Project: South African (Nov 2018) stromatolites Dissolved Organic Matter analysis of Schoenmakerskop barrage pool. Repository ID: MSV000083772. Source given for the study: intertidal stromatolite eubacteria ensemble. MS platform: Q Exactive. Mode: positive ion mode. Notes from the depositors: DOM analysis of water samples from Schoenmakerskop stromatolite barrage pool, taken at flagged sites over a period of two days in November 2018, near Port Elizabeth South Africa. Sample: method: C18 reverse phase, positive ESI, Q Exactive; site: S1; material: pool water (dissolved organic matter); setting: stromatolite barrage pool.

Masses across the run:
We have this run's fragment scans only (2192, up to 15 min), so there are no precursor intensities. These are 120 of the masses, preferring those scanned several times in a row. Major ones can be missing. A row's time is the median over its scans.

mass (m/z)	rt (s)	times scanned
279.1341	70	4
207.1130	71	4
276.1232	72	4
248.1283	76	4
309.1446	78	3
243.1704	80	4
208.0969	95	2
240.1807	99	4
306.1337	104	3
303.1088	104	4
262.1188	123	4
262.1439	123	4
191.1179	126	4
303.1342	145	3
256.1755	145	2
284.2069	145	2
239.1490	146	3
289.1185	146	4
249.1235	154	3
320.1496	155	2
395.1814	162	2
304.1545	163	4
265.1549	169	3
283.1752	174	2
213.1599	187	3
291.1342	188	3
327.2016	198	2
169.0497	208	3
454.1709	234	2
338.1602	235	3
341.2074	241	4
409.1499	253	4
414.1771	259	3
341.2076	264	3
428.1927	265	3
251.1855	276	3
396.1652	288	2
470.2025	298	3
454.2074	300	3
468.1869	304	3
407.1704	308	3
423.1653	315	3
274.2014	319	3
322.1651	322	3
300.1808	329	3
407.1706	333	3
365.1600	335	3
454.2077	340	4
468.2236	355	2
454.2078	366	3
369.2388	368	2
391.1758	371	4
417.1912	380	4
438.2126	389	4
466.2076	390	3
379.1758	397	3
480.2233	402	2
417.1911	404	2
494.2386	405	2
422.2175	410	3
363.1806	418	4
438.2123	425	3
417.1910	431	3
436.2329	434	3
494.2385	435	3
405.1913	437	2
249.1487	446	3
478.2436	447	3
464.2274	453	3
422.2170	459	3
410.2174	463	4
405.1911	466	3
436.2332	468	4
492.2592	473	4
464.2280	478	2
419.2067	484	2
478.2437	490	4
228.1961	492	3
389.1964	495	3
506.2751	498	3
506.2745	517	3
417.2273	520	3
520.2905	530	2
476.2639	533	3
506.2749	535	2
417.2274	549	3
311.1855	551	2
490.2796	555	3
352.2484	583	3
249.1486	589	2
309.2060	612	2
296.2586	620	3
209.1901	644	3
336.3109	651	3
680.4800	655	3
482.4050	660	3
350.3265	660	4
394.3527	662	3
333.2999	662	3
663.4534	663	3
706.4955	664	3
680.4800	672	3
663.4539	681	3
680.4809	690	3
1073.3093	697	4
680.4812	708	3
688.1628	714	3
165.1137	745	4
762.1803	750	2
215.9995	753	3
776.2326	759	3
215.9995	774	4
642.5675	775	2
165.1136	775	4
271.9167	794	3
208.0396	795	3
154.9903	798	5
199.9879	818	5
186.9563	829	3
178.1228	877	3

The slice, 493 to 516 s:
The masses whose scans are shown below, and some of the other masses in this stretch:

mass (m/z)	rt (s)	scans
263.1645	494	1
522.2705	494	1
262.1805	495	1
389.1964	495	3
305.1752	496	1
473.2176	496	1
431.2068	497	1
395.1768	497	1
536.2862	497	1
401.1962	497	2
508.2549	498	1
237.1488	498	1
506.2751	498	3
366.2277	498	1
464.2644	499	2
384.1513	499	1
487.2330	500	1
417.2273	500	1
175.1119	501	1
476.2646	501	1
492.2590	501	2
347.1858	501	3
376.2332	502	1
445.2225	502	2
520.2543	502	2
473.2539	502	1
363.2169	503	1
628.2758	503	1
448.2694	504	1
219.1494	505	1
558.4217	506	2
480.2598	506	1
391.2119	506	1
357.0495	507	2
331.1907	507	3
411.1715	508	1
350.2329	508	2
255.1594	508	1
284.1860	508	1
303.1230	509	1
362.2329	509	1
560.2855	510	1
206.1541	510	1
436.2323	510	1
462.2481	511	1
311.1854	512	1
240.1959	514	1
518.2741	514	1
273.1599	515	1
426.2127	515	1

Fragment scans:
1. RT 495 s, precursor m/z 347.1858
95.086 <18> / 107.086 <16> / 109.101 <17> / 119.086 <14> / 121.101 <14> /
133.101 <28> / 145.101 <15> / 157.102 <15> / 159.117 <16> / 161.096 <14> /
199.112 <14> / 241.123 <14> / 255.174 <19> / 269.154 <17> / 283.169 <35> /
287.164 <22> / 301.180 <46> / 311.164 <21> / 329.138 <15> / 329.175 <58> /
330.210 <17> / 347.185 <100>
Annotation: Ion formula C20H27O5+; adduct and structure open.
Fragment ions:
  95.086 C7H11+
  107.086 C8H11+
  109.101 C8H13+
  119.086 C9H11+
  121.101 C9H13+
  133.101 C10H13+
  145.101 C11H13+
  157.102 C12H13+
  159.117 C12H15+
  161.096 C11H13O+
  199.112 C14H15O+
  241.123 C16H17O2+
  255.174 C18H23O+ loss of C2H4O4
  269.154 C18H21O2+ loss of C2H6O3
  283.169 C19H23O2+ loss of CH2O2 + H2O
  287.164 C18H23O3+ loss of C2H4O2
  301.180 C19H25O3+ loss of CH2O2
  311.164 C20H23O3+ loss of 2 H2O
  329.175 C20H25O4+ loss of H2O
  347.185 C20H27O5+ precursor

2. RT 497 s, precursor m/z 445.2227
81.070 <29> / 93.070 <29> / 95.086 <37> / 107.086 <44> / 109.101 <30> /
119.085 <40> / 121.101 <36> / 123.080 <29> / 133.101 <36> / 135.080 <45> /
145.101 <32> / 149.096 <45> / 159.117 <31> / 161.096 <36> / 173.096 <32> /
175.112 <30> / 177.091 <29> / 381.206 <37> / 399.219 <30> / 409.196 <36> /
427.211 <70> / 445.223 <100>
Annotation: Ion formula C25H33O7+; adduct and structure open.
Fragment ions:
  81.070 C6H9+
  93.070 C7H9+
  95.086 C7H11+
  107.086 C8H11+
  109.101 C8H13+
  119.085 C9H11+
  121.101 C9H13+
  123.080 C8H11O+
  133.101 C10H13+
  135.080 C9H11O+
  145.101 C11H13+
  149.096 C10H13O+
  159.117 C12H15+
  161.096 C11H13O+
  173.096 C12H13O+
  175.112 C12H15O+
  177.091 C11H13O2+
  381.206 C24H29O4+ loss of CH2O2 + H2O
  427.211 C25H31O6+ loss of H2O
  445.223 C25H33O7+ precursor

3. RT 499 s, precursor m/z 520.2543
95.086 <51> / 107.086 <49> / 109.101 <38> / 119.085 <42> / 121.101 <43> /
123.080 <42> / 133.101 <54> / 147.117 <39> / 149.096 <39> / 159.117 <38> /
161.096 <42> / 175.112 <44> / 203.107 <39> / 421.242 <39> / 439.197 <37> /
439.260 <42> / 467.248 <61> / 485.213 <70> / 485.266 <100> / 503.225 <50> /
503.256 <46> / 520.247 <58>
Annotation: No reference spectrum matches. No confident formula. By mass alone: 159.117 C12H15+, 149.096 C10H13O+, 147.117 C11H15+, 133.101 C10H13+, 123.080 C8H11O+, 121.101 C9H13+, 119.085 C9H11+, 109.101 C8H13+, 107.086 C8H11+, 95.086 C7H11+.

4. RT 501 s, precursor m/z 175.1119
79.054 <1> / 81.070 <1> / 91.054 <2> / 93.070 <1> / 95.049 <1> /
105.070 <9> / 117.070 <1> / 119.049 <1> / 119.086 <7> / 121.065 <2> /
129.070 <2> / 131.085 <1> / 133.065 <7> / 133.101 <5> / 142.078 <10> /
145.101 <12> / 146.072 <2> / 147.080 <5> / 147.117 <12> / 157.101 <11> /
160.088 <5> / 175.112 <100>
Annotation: Ion formula C12H15O+; adduct and structure open.
Fragment ions:
  79.054 C6H7+ loss of C6H8O
  81.070 C6H9+ loss of C6H6O
  91.054 C7H7+ loss of C5H8O
  93.070 C7H9+ loss of C5H6O
  95.049 C6H7O+ loss of C6H8
  105.070 C8H9+ loss of C4H6O
  117.070 C9H9+ loss of C3H6O
  119.049 C8H7O+ loss of C4H8
  119.086 C9H11+ loss of C3H4O
  121.065 C8H9O+ loss of C4H6
  129.070 C10H9+ loss of C2H6O
  131.085 C10H11+ loss of C2H4O
  133.065 C9H9O+ loss of C3H6
  133.101 C10H13+ loss of C2H2O
  142.078 C11H10+•
  145.101 C11H13+ loss of CH2O
  146.072 C10H10O+•
  147.080 C10H11O+ loss of C2H4
  147.117 C11H15+ loss of CO
  157.101 C12H13+ loss of H2O
  160.088 C11H12O+•
  175.112 C12H15O+ precursor

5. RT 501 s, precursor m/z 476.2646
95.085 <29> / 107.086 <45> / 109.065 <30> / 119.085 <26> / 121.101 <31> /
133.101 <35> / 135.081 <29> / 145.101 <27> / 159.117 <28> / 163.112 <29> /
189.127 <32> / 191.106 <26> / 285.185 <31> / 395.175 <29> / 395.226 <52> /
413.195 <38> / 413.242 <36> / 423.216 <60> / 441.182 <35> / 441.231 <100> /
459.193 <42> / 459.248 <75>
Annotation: Best ion formula, uncertain: C26H38NO7+.
Fragment ions:
  95.085 C7H11+
  107.086 C8H11+
  109.065 C7H9O+
  119.085 C9H11+
  121.101 C9H13+
  133.101 C10H13+
  135.081 C9H11O+
  145.101 C11H13+
  159.117 C12H15+
  163.112 C11H15O+
  189.127 C13H17O+
  191.106 C12H15O2+
  285.185 C19H25O2+
  413.195 C24H29O6+
  413.242 C21H35NO7+•
  423.216 C26H31O5+ loss of 2 H2O + NH3

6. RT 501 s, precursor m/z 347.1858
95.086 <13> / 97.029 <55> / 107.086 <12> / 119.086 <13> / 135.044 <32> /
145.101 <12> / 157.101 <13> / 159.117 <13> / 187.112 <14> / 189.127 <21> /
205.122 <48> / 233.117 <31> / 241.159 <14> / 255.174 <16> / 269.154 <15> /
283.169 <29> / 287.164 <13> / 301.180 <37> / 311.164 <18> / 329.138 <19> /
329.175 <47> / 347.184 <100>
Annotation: Ion formula C20H27O5+; adduct and structure open.
Fragment ions:
  95.086 C7H11+
  97.029 C5H5O2+
  107.086 C8H11+
  119.086 C9H11+
  135.044 C8H7O2+
  145.101 C11H13+
  157.101 C12H13+
  159.117 C12H15+
  187.112 C13H15O+
  189.127 C13H17O+
  205.122 C13H17O2+
  233.117 C14H17O3+
  241.159 C17H21O+
  255.174 C18H23O+ loss of C2H4O4
  269.154 C18H21O2+ loss of C2H6O3
  283.169 C19H23O2+ loss of CH2O2 + H2O
  287.164 C18H23O3+ loss of C2H4O2
  301.180 C19H25O3+ loss of CH2O2
  311.164 C20H23O3+ loss of 2 H2O
  329.175 C20H25O4+ loss of H2O
  347.184 C20H27O5+ precursor

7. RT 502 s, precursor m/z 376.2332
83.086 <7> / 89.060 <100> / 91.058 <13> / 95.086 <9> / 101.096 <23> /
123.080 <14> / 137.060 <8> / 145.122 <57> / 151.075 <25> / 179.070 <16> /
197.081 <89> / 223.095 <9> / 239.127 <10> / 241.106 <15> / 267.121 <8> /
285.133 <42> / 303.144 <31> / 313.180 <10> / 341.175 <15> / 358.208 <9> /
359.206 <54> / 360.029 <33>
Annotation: Likely formula C18H30O7 ([M+NH4]+, ion C18H34NO7+).
Fragment ions:
  83.086 C6H11+
  89.060 C4H9O2+
  95.086 C7H11+
  101.096 C6H13O+
  123.080 C8H11O+
  137.060 C8H9O2+
  145.122 C8H17O2+
  151.075 C9H11O2+
  179.070 C10H11O3+
  197.081 C10H13O4+
  303.144 C14H23O7+ loss of C4H11N
  359.206 C18H31O7+ loss of NH3

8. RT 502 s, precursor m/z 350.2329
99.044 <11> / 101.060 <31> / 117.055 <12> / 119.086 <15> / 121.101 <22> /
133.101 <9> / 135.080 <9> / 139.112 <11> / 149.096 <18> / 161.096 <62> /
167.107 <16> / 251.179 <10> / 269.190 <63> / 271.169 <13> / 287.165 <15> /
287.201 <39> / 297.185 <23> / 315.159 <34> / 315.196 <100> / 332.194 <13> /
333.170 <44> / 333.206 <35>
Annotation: Likely formula C20H28O4 ([M+NH4]+, ion C20H32NO4+).
Fragment ions:
  99.044 C5H7O2+
  101.060 C5H9O2+
  117.055 C5H9O3+
  119.086 C9H11+
  121.101 C9H13+
  133.101 C10H13+
  135.080 C9H11O+
  139.112 C9H15O+
  149.096 C10H13O+
  161.096 C11H13O+
  167.107 C10H15O2+
  251.179 C19H23+
  269.190 C19H25O+
  271.169 C18H23O2+
  287.165 C18H23O3+
  287.201 C19H27O2+ loss of CH5NO2
  297.185 C20H25O2+ loss of 2 H2O + NH3
  315.196 C20H27O3+ loss of H2O + NH3
  333.206 C20H29O4+ loss of NH3

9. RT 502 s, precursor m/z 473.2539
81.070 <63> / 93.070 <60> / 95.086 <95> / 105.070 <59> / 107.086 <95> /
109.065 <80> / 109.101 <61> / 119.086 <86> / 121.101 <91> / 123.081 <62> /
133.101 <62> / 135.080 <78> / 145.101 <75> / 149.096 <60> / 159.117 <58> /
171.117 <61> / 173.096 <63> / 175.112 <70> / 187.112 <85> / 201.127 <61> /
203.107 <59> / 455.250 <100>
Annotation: Ion formula C27H37O7+; adduct and structure open.
Fragment ions:
  81.070 C6H9+
  93.070 C7H9+
  95.086 C7H11+
  105.070 C8H9+
  107.086 C8H11+
  109.065 C7H9O+
  109.101 C8H13+
  119.086 C9H11+
  121.101 C9H13+
  123.081 C8H11O+
  133.101 C10H13+
  135.080 C9H11O+
  145.101 C11H13+
  149.096 C10H13O+
  159.117 C12H15+
  171.117 C13H15+
  173.096 C12H13O+
  175.112 C12H15O+
  187.112 C13H15O+
  201.127 C14H17O+
  203.107 C13H15O2+

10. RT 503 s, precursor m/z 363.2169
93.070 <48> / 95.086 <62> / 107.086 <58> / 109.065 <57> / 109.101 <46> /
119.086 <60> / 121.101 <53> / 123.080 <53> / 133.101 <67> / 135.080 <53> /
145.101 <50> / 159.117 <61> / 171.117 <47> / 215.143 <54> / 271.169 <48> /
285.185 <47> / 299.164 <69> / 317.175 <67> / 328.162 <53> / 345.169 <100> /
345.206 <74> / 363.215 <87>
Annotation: Likely formula C21H30O5 ([M+H]+, ion C21H31O5+). This scan alone may not settle the call.
Fragment ions:
  93.070 C7H9+
  95.086 C7H11+
  107.086 C8H11+
  109.065 C7H9O+
  109.101 C8H13+
  119.086 C9H11+
  121.101 C9H13+
  123.080 C8H11O+
  133.101 C10H13+
  135.080 C9H11O+
  145.101 C11H13+
  159.117 C12H15+
  171.117 C13H15+
  215.143 C15H19O+
  271.169 C18H23O2+ loss of C3H8O3
  285.185 C19H25O2+ loss of C2H6O3
  299.164 C19H23O3+
  317.175 C19H25O4+ loss of C2H6O
  345.206 C21H29O4+ loss of H2O
  363.215 C21H31O5+ precursor

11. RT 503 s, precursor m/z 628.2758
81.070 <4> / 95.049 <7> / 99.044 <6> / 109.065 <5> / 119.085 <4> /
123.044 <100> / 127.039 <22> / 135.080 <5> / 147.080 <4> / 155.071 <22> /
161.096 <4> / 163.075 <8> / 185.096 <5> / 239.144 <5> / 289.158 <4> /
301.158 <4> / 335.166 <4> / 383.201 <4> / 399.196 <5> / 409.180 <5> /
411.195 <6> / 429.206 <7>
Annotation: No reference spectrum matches. Ranked ion formulas (unconfirmed): C33H42NO11+, score 0.64. If C33H42NO11+: assigned product ions: 429.206 C28H29O4+, 399.196 C27H27O3+, 383.201 C27H27O2+, 301.158 C22H21O+, 289.158 C21H21O+, 239.144 C17H19O+, 185.096 C13H13O+, 163.075 C10H11O2+, 161.096 C11H13O+, 155.071 C8H11O3+, 147.080 C10H11O+, 135.080 C9H11O+, 127.039 C6H7O3+, 123.044 C7H7O2+, 119.085 C9H11+, 109.065 C7H9O+, 99.044 C5H7O2+, 95.049 C6H7O+, 81.070 C6H9+.

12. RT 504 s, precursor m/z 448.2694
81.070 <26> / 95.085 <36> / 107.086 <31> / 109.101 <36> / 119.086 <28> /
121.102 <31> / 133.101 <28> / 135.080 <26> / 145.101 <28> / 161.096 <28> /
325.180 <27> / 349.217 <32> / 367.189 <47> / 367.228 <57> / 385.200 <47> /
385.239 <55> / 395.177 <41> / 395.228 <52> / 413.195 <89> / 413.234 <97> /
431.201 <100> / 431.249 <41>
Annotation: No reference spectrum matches. No confident formula. By mass alone: 145.101 C11H13+, 135.080 C9H11O+, 133.101 C10H13+, 121.102 C9H13+, 119.086 C9H11+, 109.101 C8H13+, 107.086 C8H11+, 95.085 C7H11+, 81.070 C6H9+.

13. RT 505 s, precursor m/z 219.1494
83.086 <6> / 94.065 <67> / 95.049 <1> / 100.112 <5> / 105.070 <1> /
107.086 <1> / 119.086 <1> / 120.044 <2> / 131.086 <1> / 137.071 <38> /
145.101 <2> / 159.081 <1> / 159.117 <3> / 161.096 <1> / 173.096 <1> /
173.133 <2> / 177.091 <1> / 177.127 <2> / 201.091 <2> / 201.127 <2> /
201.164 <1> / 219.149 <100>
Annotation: [M+H]+ of C13H18N2O, probably 1-cyclohexyl-3-phenylurea, O=C(Nc1ccccc1)NC1CCCCC1. Class: Benzene and substituted derivatives.
Fragment ions:
  83.086 C6H11+
  94.065 C6H8N+
  100.112 C6H14N+
  137.071 C7H9N2O+ loss of C6H10
  159.117 C12H15+ loss of CH4N2O
  219.149 C13H19N2O+ precursor
Ranked candidates for C13H18N2O [M+H]+:
  1-cyclohexyl-3-phenylurea, O=C(Nc1ccccc1)NC1CCCCC1 (77%)
  none of these (23%)

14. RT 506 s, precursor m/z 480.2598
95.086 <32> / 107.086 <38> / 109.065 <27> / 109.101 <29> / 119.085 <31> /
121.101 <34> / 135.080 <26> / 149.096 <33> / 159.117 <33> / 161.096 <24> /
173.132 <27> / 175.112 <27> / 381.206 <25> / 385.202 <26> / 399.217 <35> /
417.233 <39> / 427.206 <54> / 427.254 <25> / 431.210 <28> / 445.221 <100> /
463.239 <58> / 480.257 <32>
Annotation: Likely formula C25H34O8 ([M+NH4]+, ion C25H38NO8+).
Fragment ions:
  95.086 C7H11+
  107.086 C8H11+
  109.065 C7H9O+
  109.101 C8H13+
  119.085 C9H11+
  121.101 C9H13+
  135.080 C9H11O+
  149.096 C10H13O+
  159.117 C12H15+
  161.096 C11H13O+
  173.132 C13H17+
  175.112 C12H15O+
  381.206 C24H29O4+
  385.202 C23H29O5+
  399.217 C24H31O5+
  445.221 C25H33O7+ loss of H2O + NH3
  480.257 C25H38NO8+ precursor

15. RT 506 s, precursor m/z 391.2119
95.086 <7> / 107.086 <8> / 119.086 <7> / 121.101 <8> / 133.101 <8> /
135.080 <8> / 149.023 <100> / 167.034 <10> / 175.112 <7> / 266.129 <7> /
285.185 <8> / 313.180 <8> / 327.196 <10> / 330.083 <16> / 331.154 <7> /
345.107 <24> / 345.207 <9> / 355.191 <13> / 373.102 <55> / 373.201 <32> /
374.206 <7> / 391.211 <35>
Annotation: Likely formula C22H30O6 ([M+H]+, ion C22H31O6+).
Fragment ions:
  95.086 C7H11+
  107.086 C8H11+
  119.086 C9H11+
  121.101 C9H13+
  133.101 C10H13+
  135.080 C9H11O+
  149.023 C8H5O3+
  167.034 C8H7O4+
  175.112 C12H15O+
  285.185 C19H25O2+
  313.180 C20H25O3+ loss of C2H6O3
  327.196 C21H27O3+ loss of CH2O2 + H2O
  331.154 C19H23O5+ loss of C3H8O
  345.207 C21H29O4+ loss of CH2O2
  355.191 C22H27O4+ loss of 2 H2O
  373.201 C22H29O5+ loss of H2O
  391.211 C22H31O6+ precursor

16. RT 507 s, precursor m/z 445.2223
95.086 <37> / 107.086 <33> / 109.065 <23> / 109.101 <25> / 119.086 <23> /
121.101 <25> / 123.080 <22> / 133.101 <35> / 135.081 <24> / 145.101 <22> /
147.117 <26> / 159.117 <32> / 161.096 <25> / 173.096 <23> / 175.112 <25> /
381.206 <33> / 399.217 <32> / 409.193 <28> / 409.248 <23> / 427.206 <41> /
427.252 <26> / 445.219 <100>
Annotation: Comes out with scan 14, and together they fit one molecule, C25H34O8, as [M+NH4]+ there and [M+H-H2O]+ here. That would make the ion C25H33O7+.
Fragment ions:
  95.086 C7H11+
  107.086 C8H11+
  109.065 C7H9O+
  109.101 C8H13+
  119.086 C9H11+
  121.101 C9H13+
  123.080 C8H11O+
  133.101 C10H13+
  135.081 C9H11O+
  145.101 C11H13+
  147.117 C11H15+
  159.117 C12H15+
  161.096 C11H13O+
  173.096 C12H13O+
  175.112 C12H15O+
  381.206 C24H29O4+ loss of CH2O2 + H2O
  399.217 C24H31O5+ loss of CH2O2
  445.219 C25H33O7+ precursor

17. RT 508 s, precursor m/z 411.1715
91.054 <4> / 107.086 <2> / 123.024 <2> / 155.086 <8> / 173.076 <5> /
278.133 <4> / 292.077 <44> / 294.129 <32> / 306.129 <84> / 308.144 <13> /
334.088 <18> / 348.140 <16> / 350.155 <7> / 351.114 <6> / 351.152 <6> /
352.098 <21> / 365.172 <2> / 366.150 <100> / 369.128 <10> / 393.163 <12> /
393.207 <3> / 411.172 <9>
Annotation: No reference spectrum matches. Ranked ion formulas (unconfirmed): C20H25F2N2O5+, score 0.76. The first would be C20H24F2N2O5 as [M+H]+. If C20H25F2N2O5+: fragment formulas: 393.163 C20H23F2N2O4+, 366.150 C19H22F2NO4+, 352.098 C17H16F2NO5+, 351.152 C18H21F2N2O3+, 351.114 C17H17F2N2O4+, 350.155 C19H22F2NO3+, 348.140 C19H20F2NO3+, 334.088 C17H14F2NO4+, 306.129 C17H18F2NO2+, 292.077 C15H12F2NO3+, 155.086 C12H11+. Mass differences fit CH3NO to 366.150, C3H9N to 352.098.

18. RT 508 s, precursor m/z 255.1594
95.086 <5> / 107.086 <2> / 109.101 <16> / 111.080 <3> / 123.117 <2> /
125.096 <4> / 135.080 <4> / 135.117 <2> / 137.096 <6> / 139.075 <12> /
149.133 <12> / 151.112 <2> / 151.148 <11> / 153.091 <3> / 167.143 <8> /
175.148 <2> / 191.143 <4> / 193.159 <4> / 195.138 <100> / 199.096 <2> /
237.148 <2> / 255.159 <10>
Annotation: Ion formula C14H23O4+; adduct and structure open.
Fragment ions:
  95.086 C7H11+
  109.101 C8H13+
  125.096 C8H13O+
  137.096 C9H13O+
  139.075 C8H11O2+
  149.133 C11H17+
  151.148 C11H19+
  167.143 C11H19O+ loss of C3H4O3
  191.143 C13H19O+ loss of CH2O2 + H2O
  195.138 C12H19O2+ loss of C2H4O2
  255.159 C14H23O4+ precursor

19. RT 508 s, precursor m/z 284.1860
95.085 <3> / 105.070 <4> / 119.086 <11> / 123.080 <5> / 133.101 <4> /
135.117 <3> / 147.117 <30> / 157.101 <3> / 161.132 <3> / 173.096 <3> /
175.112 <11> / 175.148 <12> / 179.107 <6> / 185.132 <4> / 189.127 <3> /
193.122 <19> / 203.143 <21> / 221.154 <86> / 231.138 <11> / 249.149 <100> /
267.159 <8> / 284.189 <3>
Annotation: Ion formula C15H26NO4+; adduct and structure open.
Fragment ions:
  119.086 C9H11+
  123.080 C8H11O+
  133.101 C10H13+
  147.117 C11H15+
  175.112 C12H15O+
  175.148 C13H19+
  179.107 C11H15O2+
  185.132 C14H17+
  193.122 C12H17O2+ loss of C3H9NO2
  203.143 C14H19O+
  221.154 C14H21O2+ loss of CH5NO2
  231.138 C15H19O2+ loss of 2 H2O + NH3
  249.149 C15H21O3+ loss of H2O + NH3
  267.159 C15H23O4+ loss of NH3
  284.189 C15H26NO4+ precursor

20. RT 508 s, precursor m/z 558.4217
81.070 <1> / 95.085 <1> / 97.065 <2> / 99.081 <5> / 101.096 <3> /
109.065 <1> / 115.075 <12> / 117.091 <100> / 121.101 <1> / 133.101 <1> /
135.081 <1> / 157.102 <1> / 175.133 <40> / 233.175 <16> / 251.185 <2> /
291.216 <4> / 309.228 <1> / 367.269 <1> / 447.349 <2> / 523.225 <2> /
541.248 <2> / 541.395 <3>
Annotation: Tentatively PPG (9), CC(O)COC(C)COC(C)COC(C)COC(C)COC(C)COC(C)COC(C)COC(C)CO (C27H56O10, [M+NH4]+). Class: Organooxygen compounds.
Fragment ions:
  99.081 C6H11O+
  115.075 C6H11O2+
  117.091 C6H13O2+
  175.133 C9H19O3+
  233.175 C12H25O4+
  291.216 C15H31O5+
Ranked candidates for C27H56O10 [M+NH4]+:
  PPG (9), CC(O)COC(C)COC(C)COC(C)COC(C)COC(C)COC(C)COC(C)COC(C)CO (67%)
  none of these (33%)

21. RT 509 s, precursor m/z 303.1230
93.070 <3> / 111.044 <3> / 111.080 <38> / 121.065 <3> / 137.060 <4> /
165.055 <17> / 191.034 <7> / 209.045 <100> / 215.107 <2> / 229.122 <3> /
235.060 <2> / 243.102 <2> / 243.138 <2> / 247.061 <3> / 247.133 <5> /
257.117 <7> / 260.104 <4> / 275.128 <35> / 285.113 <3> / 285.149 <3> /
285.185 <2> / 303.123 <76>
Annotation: Ion formula C17H19O5+; adduct and structure open.
Fragment ions:
  111.080 C7H11O+
  137.060 C8H9O2+
  165.055 C9H9O3+
  191.034 C10H7O4+
  209.045 C10H9O5+ loss of C7H10
  247.133 C15H19O3+ loss of C2O2
  257.117 C16H17O3+ loss of CH2O2
  275.128 C16H19O4+ loss of CO
  303.123 C17H19O5+ precursor

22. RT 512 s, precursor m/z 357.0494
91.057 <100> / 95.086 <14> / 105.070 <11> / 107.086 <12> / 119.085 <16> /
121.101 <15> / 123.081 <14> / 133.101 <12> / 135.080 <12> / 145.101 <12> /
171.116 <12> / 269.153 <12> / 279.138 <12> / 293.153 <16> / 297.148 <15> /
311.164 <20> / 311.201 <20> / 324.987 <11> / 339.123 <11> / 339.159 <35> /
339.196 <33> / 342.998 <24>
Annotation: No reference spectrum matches. No confident formula. By mass alone: 145.101 C11H13+, 135.080 C9H11O+, 133.101 C10H13+, 123.081 C8H11O+, 121.101 C9H13+, 119.085 C9H11+, 107.086 C8H11+, 105.070 C8H9+, 95.086 C7H11+.

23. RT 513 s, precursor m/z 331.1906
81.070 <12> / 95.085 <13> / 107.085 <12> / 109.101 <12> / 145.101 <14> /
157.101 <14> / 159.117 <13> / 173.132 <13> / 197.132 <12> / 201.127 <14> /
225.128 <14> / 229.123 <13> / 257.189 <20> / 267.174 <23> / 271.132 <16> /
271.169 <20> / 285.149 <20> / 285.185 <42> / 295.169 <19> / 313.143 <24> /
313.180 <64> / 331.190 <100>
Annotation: Ion formula C20H27O4+; adduct and structure open.
Fragment ions:
  81.070 C6H9+
  95.085 C7H11+
  107.085 C8H11+
  109.101 C8H13+
  145.101 C11H13+
  157.101 C12H13+
  159.117 C12H15+
  173.132 C13H17+
  197.132 C15H17+
  201.127 C14H17O+
  225.128 C16H17O+
  229.123 C15H17O2+
  257.189 C18H25O+ loss of C2H2O3
  267.174 C19H23O+ loss of CH2O2 + H2O
  271.132 C17H19O3+ loss of C3H8O
  271.169 C18H23O2+ loss of C2H4O2
  285.149 C18H21O3+ loss of C2H6O
  285.185 C19H25O2+ loss of CH2O2
  295.169 C20H23O2+ loss of 2 H2O
  313.180 C20H25O3+ loss of H2O
  331.190 C20H27O4+ precursor

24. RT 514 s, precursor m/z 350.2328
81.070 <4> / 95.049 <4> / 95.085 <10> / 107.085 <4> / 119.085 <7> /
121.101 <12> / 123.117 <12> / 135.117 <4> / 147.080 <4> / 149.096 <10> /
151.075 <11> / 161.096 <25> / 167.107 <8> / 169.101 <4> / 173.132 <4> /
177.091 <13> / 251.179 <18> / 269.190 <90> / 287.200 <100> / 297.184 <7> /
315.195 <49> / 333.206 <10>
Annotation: Likely formula C20H28O4 ([M+NH4]+, ion C20H32NO4+).
Fragment ions:
  81.070 C6H9+
  95.085 C7H11+
  119.085 C9H11+
  121.101 C9H13+
  123.117 C9H15+
  135.117 C10H15+
  149.096 C10H13O+
  151.075 C9H11O2+
  161.096 C11H13O+
  167.107 C10H15O2+
  169.101 C13H13+
  173.132 C13H17+
  177.091 C11H13O2+
  251.179 C19H23+
  269.190 C19H25O+
  287.200 C19H27O2+ loss of CH5NO2
  297.184 C20H25O2+ loss of 2 H2O + NH3
  315.195 C20H27O3+ loss of H2O + NH3
  333.206 C20H29O4+ loss of NH3

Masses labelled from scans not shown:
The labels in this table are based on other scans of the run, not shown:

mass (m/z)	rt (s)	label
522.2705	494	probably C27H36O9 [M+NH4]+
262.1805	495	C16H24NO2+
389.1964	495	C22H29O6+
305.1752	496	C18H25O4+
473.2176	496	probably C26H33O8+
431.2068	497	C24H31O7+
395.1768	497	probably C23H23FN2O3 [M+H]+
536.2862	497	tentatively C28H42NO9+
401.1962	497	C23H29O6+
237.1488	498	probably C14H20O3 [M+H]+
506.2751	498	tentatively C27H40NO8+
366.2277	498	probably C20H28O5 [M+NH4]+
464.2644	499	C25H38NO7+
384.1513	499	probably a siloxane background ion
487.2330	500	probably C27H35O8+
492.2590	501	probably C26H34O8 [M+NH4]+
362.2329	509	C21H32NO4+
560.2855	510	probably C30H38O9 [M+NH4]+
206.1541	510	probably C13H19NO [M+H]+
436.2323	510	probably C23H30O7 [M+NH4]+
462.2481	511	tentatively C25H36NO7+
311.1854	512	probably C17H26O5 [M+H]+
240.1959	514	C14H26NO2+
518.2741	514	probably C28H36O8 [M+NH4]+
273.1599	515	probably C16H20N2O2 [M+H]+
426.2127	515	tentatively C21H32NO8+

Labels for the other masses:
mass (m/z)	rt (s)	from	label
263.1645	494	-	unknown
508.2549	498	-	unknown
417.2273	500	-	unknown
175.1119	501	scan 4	C12H15O+
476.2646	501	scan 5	tentatively C26H38NO7+
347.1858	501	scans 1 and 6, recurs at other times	C20H27O5+ (perhaps background, or a peak's tail)
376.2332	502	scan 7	probably C18H30O7 [M+NH4]+
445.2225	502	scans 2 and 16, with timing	probably [M+H-H2O]+ of the molecule that gives 480.2598 (C25H34O8)
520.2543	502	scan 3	unknown
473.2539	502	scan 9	C27H37O7+
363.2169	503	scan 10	probably C21H30O5 [M+H]+
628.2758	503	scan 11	unknown
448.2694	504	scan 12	unknown
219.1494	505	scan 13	likely 1-cyclohexyl-3-phenylurea, C13H18N2O [M+H]+
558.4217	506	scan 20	tentatively PPG (9), C27H56O10 [M+NH4]+, usually a lab contaminant
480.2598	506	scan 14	probably C25H34O8 [M+NH4]+
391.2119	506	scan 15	probably C22H30O6 [M+H]+
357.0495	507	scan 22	unknown
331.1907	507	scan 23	C20H27O4+
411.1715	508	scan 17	unknown
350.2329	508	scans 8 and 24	probably C20H28O4 [M+NH4]+
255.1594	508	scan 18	C14H23O4+
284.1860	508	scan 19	C15H26NO4+
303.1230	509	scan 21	C17H19O5+

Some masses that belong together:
- At 506 s, 2 masses probably come from one molecule, C25H34O8: 480.2598 [M+NH4]+ and 445.2225 [M+H-H2O]+.